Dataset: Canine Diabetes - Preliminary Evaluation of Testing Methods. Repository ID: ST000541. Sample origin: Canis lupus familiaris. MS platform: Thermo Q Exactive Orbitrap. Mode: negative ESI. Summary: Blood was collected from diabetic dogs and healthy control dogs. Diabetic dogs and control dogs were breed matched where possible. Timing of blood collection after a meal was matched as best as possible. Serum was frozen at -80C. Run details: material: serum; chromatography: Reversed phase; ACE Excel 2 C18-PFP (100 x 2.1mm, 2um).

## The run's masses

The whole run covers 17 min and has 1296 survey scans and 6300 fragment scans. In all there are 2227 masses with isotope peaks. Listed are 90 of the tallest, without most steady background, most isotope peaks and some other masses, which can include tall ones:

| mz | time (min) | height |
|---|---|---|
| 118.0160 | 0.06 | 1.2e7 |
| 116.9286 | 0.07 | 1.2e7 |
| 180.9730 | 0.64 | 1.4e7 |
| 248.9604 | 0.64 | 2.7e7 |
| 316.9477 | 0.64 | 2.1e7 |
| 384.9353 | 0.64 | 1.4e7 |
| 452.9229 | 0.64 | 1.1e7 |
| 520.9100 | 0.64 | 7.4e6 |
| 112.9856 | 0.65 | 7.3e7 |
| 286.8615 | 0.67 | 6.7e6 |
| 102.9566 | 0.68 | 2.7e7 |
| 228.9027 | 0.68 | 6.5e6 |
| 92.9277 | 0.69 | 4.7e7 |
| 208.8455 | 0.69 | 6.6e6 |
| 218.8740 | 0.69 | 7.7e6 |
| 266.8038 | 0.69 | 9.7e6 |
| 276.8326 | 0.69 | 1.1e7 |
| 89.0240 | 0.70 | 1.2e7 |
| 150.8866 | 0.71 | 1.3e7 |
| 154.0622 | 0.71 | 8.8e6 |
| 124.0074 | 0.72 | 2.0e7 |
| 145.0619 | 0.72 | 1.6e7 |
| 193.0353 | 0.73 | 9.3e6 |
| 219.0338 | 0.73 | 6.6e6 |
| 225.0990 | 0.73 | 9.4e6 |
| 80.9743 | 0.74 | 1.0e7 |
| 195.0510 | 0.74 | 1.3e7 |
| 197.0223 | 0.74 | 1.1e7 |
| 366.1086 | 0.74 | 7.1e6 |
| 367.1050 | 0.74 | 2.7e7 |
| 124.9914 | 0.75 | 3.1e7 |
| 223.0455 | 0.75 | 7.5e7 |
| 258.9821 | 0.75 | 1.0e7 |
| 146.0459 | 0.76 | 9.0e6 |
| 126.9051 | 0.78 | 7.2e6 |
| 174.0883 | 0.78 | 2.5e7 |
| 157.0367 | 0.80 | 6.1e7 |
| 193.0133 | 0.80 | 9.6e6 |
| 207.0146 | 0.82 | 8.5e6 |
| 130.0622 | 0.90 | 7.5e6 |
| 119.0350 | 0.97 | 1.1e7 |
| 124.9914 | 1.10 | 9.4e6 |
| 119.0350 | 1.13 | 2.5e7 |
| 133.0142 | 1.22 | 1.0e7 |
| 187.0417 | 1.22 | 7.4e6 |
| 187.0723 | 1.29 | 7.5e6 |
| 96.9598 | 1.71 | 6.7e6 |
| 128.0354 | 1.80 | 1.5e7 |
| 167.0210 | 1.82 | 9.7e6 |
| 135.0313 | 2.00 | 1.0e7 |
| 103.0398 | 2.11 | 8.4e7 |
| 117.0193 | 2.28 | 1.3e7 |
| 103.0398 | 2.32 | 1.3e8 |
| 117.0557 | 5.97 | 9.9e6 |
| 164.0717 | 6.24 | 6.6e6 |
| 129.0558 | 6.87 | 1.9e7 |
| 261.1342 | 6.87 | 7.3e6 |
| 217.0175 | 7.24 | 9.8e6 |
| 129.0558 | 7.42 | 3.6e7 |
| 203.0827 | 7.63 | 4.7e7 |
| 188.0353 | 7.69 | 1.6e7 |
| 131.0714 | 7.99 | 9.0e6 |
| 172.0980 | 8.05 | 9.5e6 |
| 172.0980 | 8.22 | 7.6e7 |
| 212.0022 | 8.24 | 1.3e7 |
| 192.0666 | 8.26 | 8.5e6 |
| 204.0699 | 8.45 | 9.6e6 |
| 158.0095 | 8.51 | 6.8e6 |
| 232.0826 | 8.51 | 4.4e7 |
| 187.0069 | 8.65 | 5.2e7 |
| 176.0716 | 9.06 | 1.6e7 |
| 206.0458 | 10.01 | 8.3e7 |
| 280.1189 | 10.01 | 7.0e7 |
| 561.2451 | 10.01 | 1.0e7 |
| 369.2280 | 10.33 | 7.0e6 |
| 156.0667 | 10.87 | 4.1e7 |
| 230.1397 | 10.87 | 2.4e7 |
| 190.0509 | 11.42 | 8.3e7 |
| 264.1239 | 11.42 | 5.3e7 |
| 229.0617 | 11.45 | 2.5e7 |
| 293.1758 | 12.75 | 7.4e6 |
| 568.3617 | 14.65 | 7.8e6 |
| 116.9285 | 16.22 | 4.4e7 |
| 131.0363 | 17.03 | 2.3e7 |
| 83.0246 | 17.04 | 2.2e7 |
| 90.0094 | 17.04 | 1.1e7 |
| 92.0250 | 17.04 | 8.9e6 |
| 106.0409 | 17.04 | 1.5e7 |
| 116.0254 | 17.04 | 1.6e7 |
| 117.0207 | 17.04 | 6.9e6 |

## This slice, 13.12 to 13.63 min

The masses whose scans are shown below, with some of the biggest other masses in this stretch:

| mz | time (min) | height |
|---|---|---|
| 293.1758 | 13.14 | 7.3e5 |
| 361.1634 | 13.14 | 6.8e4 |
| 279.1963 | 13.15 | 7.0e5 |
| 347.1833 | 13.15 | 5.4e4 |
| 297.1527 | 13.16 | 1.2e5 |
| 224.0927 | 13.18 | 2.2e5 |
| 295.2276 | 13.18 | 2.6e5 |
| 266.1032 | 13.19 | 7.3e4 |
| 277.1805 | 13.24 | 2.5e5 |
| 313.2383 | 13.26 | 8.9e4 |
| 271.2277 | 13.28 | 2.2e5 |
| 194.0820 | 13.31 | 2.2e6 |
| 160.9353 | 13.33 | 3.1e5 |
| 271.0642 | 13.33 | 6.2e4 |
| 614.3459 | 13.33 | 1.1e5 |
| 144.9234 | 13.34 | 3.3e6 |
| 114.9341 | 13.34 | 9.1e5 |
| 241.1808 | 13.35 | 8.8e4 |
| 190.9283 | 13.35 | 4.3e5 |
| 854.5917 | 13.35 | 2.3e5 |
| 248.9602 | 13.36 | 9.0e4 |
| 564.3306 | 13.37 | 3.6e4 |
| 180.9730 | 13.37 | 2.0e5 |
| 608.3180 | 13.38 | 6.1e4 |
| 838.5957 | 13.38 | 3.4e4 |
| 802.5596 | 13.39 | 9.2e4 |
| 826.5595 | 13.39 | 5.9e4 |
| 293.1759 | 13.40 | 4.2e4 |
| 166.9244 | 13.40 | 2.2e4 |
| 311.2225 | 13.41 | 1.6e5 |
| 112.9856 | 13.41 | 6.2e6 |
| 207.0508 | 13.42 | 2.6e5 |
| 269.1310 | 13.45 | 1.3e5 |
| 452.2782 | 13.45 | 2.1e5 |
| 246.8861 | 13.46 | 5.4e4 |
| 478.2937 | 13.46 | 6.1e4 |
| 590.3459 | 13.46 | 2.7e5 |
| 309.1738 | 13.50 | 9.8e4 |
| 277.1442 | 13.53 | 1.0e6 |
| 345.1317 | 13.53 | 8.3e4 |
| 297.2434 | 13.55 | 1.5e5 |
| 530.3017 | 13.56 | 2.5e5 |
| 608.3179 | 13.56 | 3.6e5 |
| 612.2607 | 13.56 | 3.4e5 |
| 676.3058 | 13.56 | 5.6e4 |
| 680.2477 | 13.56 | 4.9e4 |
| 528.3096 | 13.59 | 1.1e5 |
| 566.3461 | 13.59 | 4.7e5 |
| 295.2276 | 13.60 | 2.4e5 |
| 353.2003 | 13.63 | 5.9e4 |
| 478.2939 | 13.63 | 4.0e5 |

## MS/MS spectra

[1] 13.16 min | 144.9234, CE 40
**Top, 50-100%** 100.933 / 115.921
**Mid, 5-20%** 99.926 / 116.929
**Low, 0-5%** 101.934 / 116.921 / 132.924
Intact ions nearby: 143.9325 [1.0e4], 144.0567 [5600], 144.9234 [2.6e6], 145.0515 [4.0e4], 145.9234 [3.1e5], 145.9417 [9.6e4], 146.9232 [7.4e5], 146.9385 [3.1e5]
Reads as inorganic or metal-containing ion. Estimated probability 0.80.

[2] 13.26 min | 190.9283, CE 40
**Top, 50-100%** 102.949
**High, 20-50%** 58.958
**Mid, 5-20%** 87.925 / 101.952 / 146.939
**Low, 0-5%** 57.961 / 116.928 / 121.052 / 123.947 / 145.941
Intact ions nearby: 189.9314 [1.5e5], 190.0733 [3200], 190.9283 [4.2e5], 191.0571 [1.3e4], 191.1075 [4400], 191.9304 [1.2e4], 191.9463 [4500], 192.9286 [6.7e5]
Reads as inorganic or metal-containing ion. Estimated probability 0.80.

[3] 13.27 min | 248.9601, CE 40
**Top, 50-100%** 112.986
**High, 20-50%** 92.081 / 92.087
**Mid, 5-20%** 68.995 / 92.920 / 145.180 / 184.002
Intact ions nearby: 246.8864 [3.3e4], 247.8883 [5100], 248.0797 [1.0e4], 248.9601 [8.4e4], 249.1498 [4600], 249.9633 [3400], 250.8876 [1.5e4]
Reads as inorganic or metal-containing ion. This scan alone may not settle the call. Estimated probability 0.78.

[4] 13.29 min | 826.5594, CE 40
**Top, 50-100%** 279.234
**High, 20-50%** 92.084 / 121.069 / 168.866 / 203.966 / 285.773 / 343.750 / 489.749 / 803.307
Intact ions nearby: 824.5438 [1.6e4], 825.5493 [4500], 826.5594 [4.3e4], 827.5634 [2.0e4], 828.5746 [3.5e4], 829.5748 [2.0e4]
A weak lead: PC 36:4, C44H80NO8P, [M+HCOO]-. Much of the strong signal is not assigned to this ion.

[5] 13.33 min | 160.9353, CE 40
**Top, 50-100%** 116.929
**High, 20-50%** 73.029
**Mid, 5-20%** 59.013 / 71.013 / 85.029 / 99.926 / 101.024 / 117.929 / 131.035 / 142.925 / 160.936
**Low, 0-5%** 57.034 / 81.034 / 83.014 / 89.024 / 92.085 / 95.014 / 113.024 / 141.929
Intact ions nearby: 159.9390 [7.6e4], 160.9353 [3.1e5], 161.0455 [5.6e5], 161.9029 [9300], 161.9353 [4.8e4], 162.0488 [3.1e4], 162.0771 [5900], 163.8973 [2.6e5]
Reads as inorganic or metal-containing ion. Estimated probability 0.80. The spectrum may be mixed.

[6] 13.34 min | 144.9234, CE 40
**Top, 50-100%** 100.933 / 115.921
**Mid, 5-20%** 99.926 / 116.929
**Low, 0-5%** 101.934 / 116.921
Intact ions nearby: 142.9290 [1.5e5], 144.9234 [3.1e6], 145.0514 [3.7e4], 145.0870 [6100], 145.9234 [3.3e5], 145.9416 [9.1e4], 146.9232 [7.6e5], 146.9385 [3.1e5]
Reads as inorganic or metal-containing ion. Estimated probability 0.80.

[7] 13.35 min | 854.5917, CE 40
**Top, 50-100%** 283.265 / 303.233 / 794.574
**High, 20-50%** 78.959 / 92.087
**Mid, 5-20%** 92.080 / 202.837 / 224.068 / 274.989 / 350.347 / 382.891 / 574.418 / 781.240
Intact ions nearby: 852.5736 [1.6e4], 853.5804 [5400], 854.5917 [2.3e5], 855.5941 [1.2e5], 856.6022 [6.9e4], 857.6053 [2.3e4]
The fragments point to phosphatidylcholine: PC 18:0_20:4, C46H84NO8P, [M+HCOO]-.
Annotated peaks: 78.959 O3P-; 224.068 C7H15NO5P-; 283.265 C18H35O2-; 303.233 C20H31O2-

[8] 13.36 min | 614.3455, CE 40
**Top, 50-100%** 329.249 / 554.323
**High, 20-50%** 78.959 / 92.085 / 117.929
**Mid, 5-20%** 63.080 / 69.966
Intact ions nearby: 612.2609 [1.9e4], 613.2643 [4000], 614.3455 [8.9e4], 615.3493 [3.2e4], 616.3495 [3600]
Fragments are those of a lysophosphatidylcholine. Mass fits LPC 22:5, C30H52NO7P, as [M+HCOO]-.
Annotated peaks: 78.959 O3P-; 329.249 C22H33O2-

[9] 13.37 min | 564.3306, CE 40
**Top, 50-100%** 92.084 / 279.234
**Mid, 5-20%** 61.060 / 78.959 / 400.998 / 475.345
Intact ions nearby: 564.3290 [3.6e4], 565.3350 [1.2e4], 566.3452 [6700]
Ion formula probably C27H51NO9P-. Much of the strong signal is not assigned to this ion.

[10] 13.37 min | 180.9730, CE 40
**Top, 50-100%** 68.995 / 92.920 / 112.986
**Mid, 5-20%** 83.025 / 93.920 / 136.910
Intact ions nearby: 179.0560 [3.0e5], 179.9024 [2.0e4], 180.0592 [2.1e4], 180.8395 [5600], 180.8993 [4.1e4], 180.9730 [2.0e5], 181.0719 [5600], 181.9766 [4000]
Ion formula C3HF3NaO4-; adduct and structure open. Another ion of the same compound would help confirm this. Estimated probability 0.94.
Annotated peaks: 68.995 CF3-; 112.986 C2F3O2- loss of CHNaO2

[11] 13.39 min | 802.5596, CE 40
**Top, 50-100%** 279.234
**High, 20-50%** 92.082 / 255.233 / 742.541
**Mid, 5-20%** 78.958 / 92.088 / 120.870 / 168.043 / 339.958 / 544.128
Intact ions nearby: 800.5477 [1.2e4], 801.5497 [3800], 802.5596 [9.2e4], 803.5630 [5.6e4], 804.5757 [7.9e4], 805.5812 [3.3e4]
The fragments point to phosphatidylcholine: PC 16:0_18:2, C42H80NO8P, [M+HCOO]-.
Annotated peaks: 78.958 O3P-; 168.043 C4H11NO4P-; 255.233 C16H31O2-; 279.234 C18H31O2-; 742.541 C41H77NO8P- loss of C2H4O2

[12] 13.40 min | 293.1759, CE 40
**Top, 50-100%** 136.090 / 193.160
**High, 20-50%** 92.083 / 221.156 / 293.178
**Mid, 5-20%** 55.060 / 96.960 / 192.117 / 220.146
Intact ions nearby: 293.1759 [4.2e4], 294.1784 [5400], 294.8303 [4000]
[M-H]- of C17H26O4; best candidate, uncertain: CC(C)(C)C1=CC(O)(CCC(=O)O)C=C(C(C)(C)C)C1=O. Estimated probability 0.61.
Annotated peaks: 136.090 C9H12O-•; 193.160 C13H21O-; 220.146 C14H20O2-•; 293.178 C17H25O4- precursor
Ranked candidates for C17H26O4 [M-H]-: CC(C)(C)C1=CC(O)(CCC(=O)O)C=C(C(C)(C)C)C1=O 0.61; 2-(3,5-ditert-butyl-4-hydroxyphenoxy)propanoic acid, CC(Oc1cc(C(C)(C)C)c(O)c(C(C)(C)C)c1)C(=O)O 0.07; not listed 0.32

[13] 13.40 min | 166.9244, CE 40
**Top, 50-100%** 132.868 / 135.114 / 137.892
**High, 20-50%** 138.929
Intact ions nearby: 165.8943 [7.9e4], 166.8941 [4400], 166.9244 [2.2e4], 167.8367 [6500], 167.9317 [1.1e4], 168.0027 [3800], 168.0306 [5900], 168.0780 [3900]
Reads as inorganic or metal-containing ion. Estimated probability 0.65.

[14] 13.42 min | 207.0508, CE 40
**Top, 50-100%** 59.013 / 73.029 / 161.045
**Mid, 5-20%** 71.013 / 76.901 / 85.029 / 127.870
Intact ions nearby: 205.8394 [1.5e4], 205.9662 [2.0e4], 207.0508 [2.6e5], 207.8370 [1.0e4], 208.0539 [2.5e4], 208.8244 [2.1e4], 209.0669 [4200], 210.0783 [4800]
Ion formula C7H11O7-; adduct and structure open. Estimated probability 1.00.
Annotated peaks: 59.013 C2H3O2-; 71.013 C3H3O2-; 73.029 C3H5O2-; 85.029 C4H5O2-; 161.045 C6H9O5- loss of CH2O2

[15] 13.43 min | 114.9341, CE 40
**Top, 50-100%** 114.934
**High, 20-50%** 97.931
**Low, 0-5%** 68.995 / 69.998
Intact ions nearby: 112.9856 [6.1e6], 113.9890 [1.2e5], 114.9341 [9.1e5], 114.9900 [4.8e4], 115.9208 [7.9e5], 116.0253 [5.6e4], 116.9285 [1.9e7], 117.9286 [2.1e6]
Reads as inorganic or metal-containing ion. This scan alone may not settle the call. Estimated probability 0.78.

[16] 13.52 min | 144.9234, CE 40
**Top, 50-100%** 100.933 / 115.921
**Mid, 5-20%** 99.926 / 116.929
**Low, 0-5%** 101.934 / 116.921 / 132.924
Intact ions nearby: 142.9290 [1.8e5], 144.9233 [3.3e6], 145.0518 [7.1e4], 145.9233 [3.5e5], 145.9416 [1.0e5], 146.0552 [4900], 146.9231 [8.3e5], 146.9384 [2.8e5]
Reads as inorganic or metal-containing ion. Estimated probability 0.80.

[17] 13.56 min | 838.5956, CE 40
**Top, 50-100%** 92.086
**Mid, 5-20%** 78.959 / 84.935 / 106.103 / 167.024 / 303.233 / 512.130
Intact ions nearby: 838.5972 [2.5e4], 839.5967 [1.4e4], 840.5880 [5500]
Ion formula probably C47H85NO9P-. This scan alone may not settle the call. Much of the strong signal is not assigned to this ion.

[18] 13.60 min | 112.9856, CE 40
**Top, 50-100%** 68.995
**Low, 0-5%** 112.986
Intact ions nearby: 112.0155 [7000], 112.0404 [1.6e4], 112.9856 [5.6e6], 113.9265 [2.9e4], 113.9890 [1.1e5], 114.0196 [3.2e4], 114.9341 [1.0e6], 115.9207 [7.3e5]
Likely Trifluoroacetic acid, O=C(O)C(F)(F)F (C2HF3O2, [M-H]-). This scan alone may not settle the call. Estimated probability 0.77.
Annotated peaks: 68.995 CF3- loss of CO2; 112.986 C2F3O2- precursor
Ranked candidates for C2HF3O2 [M-H]-: Trifluoroacetic acid, O=C(O)C(F)(F)F 0.77; not listed 0.23

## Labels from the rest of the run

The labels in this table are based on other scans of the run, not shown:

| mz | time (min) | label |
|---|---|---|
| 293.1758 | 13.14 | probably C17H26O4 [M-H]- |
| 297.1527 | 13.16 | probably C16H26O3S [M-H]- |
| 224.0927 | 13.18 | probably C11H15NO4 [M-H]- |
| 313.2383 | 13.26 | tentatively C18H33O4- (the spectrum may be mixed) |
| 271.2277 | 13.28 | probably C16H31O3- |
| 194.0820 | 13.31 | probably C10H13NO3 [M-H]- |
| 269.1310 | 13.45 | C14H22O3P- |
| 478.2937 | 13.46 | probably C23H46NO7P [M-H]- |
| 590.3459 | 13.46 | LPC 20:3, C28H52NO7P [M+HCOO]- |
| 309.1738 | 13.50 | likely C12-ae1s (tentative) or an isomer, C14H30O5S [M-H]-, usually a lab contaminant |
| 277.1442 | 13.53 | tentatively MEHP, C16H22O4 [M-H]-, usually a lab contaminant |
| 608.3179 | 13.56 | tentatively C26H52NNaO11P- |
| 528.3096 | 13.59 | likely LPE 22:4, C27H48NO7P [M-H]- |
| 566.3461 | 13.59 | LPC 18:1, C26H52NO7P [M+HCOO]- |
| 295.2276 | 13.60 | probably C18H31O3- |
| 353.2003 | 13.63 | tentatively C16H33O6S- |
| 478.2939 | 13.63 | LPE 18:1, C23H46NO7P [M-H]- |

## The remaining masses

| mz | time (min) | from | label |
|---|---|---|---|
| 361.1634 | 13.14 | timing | probably [M-H+HCOONa]- of the molecule that gives 293.1758 (C17H26O4) |
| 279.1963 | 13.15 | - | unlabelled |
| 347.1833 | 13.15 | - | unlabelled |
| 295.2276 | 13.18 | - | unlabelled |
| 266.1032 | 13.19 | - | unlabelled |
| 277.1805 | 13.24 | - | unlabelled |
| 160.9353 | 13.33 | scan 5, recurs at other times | probably an inorganic or metal-containing ion (perhaps background, or a peak's tail) |
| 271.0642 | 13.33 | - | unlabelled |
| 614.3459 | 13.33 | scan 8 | LPC 22:5, C30H52NO7P [M+HCOO]- |
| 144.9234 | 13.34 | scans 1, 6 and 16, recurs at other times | probably an inorganic or metal-containing ion (perhaps background, or a peak's tail) |
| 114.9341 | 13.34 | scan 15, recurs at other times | probably an inorganic or metal-containing ion (perhaps background, or a peak's tail) |
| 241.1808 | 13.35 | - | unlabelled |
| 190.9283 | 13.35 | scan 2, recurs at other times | probably an inorganic or metal-containing ion (perhaps background, or a peak's tail) |
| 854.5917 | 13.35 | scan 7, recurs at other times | PC 18:0_20:4, C46H84NO8P [M+HCOO]- (perhaps background, or a peak's tail) |
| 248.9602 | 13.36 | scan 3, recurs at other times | probably an inorganic or metal-containing ion (perhaps background, or a peak's tail) |
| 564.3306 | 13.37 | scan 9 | tentatively C27H51NO9P- (the spectrum may be mixed) |
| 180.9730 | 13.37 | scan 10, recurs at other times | probably C3HF3NaO4- (perhaps background, or a peak's tail) |
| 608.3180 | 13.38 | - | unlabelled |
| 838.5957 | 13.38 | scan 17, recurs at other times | tentatively C47H85NO9P- (the spectrum may be mixed) (perhaps background, or a peak's tail) |
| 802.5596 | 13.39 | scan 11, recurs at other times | PC 16:0_18:2, C42H80NO8P [M+HCOO]- (perhaps background, or a peak's tail) |
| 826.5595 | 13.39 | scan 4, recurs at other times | tentatively PC 36:4, C44H80NO8P [M+HCOO]- (the spectrum may be mixed) (perhaps background, or a peak's tail) |
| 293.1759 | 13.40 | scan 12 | tentatively CC(C)(C)C1=CC(O)(CCC(=O)O)C=C(C(C)(C)C)C1=O, C17H26O4 [M-H]-, usually a lab contaminant |
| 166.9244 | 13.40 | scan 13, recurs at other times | probably an inorganic or metal-containing ion (perhaps background, or a peak's tail) |
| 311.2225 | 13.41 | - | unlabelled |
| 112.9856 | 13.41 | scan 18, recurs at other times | likely Trifluoroacetic acid, C2HF3O2 [M-H]-, usually a lab contaminant (perhaps background, or a peak's tail) |
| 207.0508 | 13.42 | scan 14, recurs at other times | C7H11O7- (perhaps background, or a peak's tail) |
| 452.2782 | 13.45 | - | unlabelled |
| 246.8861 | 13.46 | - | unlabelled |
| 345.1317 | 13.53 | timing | probably [M-H+HCOONa]- of the molecule that gives 277.1442 (tentatively MEHP), usually a lab contaminant |
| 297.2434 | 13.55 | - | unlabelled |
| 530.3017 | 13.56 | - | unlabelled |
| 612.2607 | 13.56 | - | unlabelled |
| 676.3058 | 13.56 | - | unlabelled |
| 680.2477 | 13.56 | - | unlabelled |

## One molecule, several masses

- At 13.14 min, 2 masses probably come from one molecule, C17H26O4: 293.1758 [M-H]- and 361.1634 [M-H+HCOONa]-.
- At 13.53 min, 2 masses probably come from one molecule, tentatively MEHP (C16H22O4), usually a lab contaminant: 277.1442 [M-H]- and 345.1317 [M-H+HCOONa]-.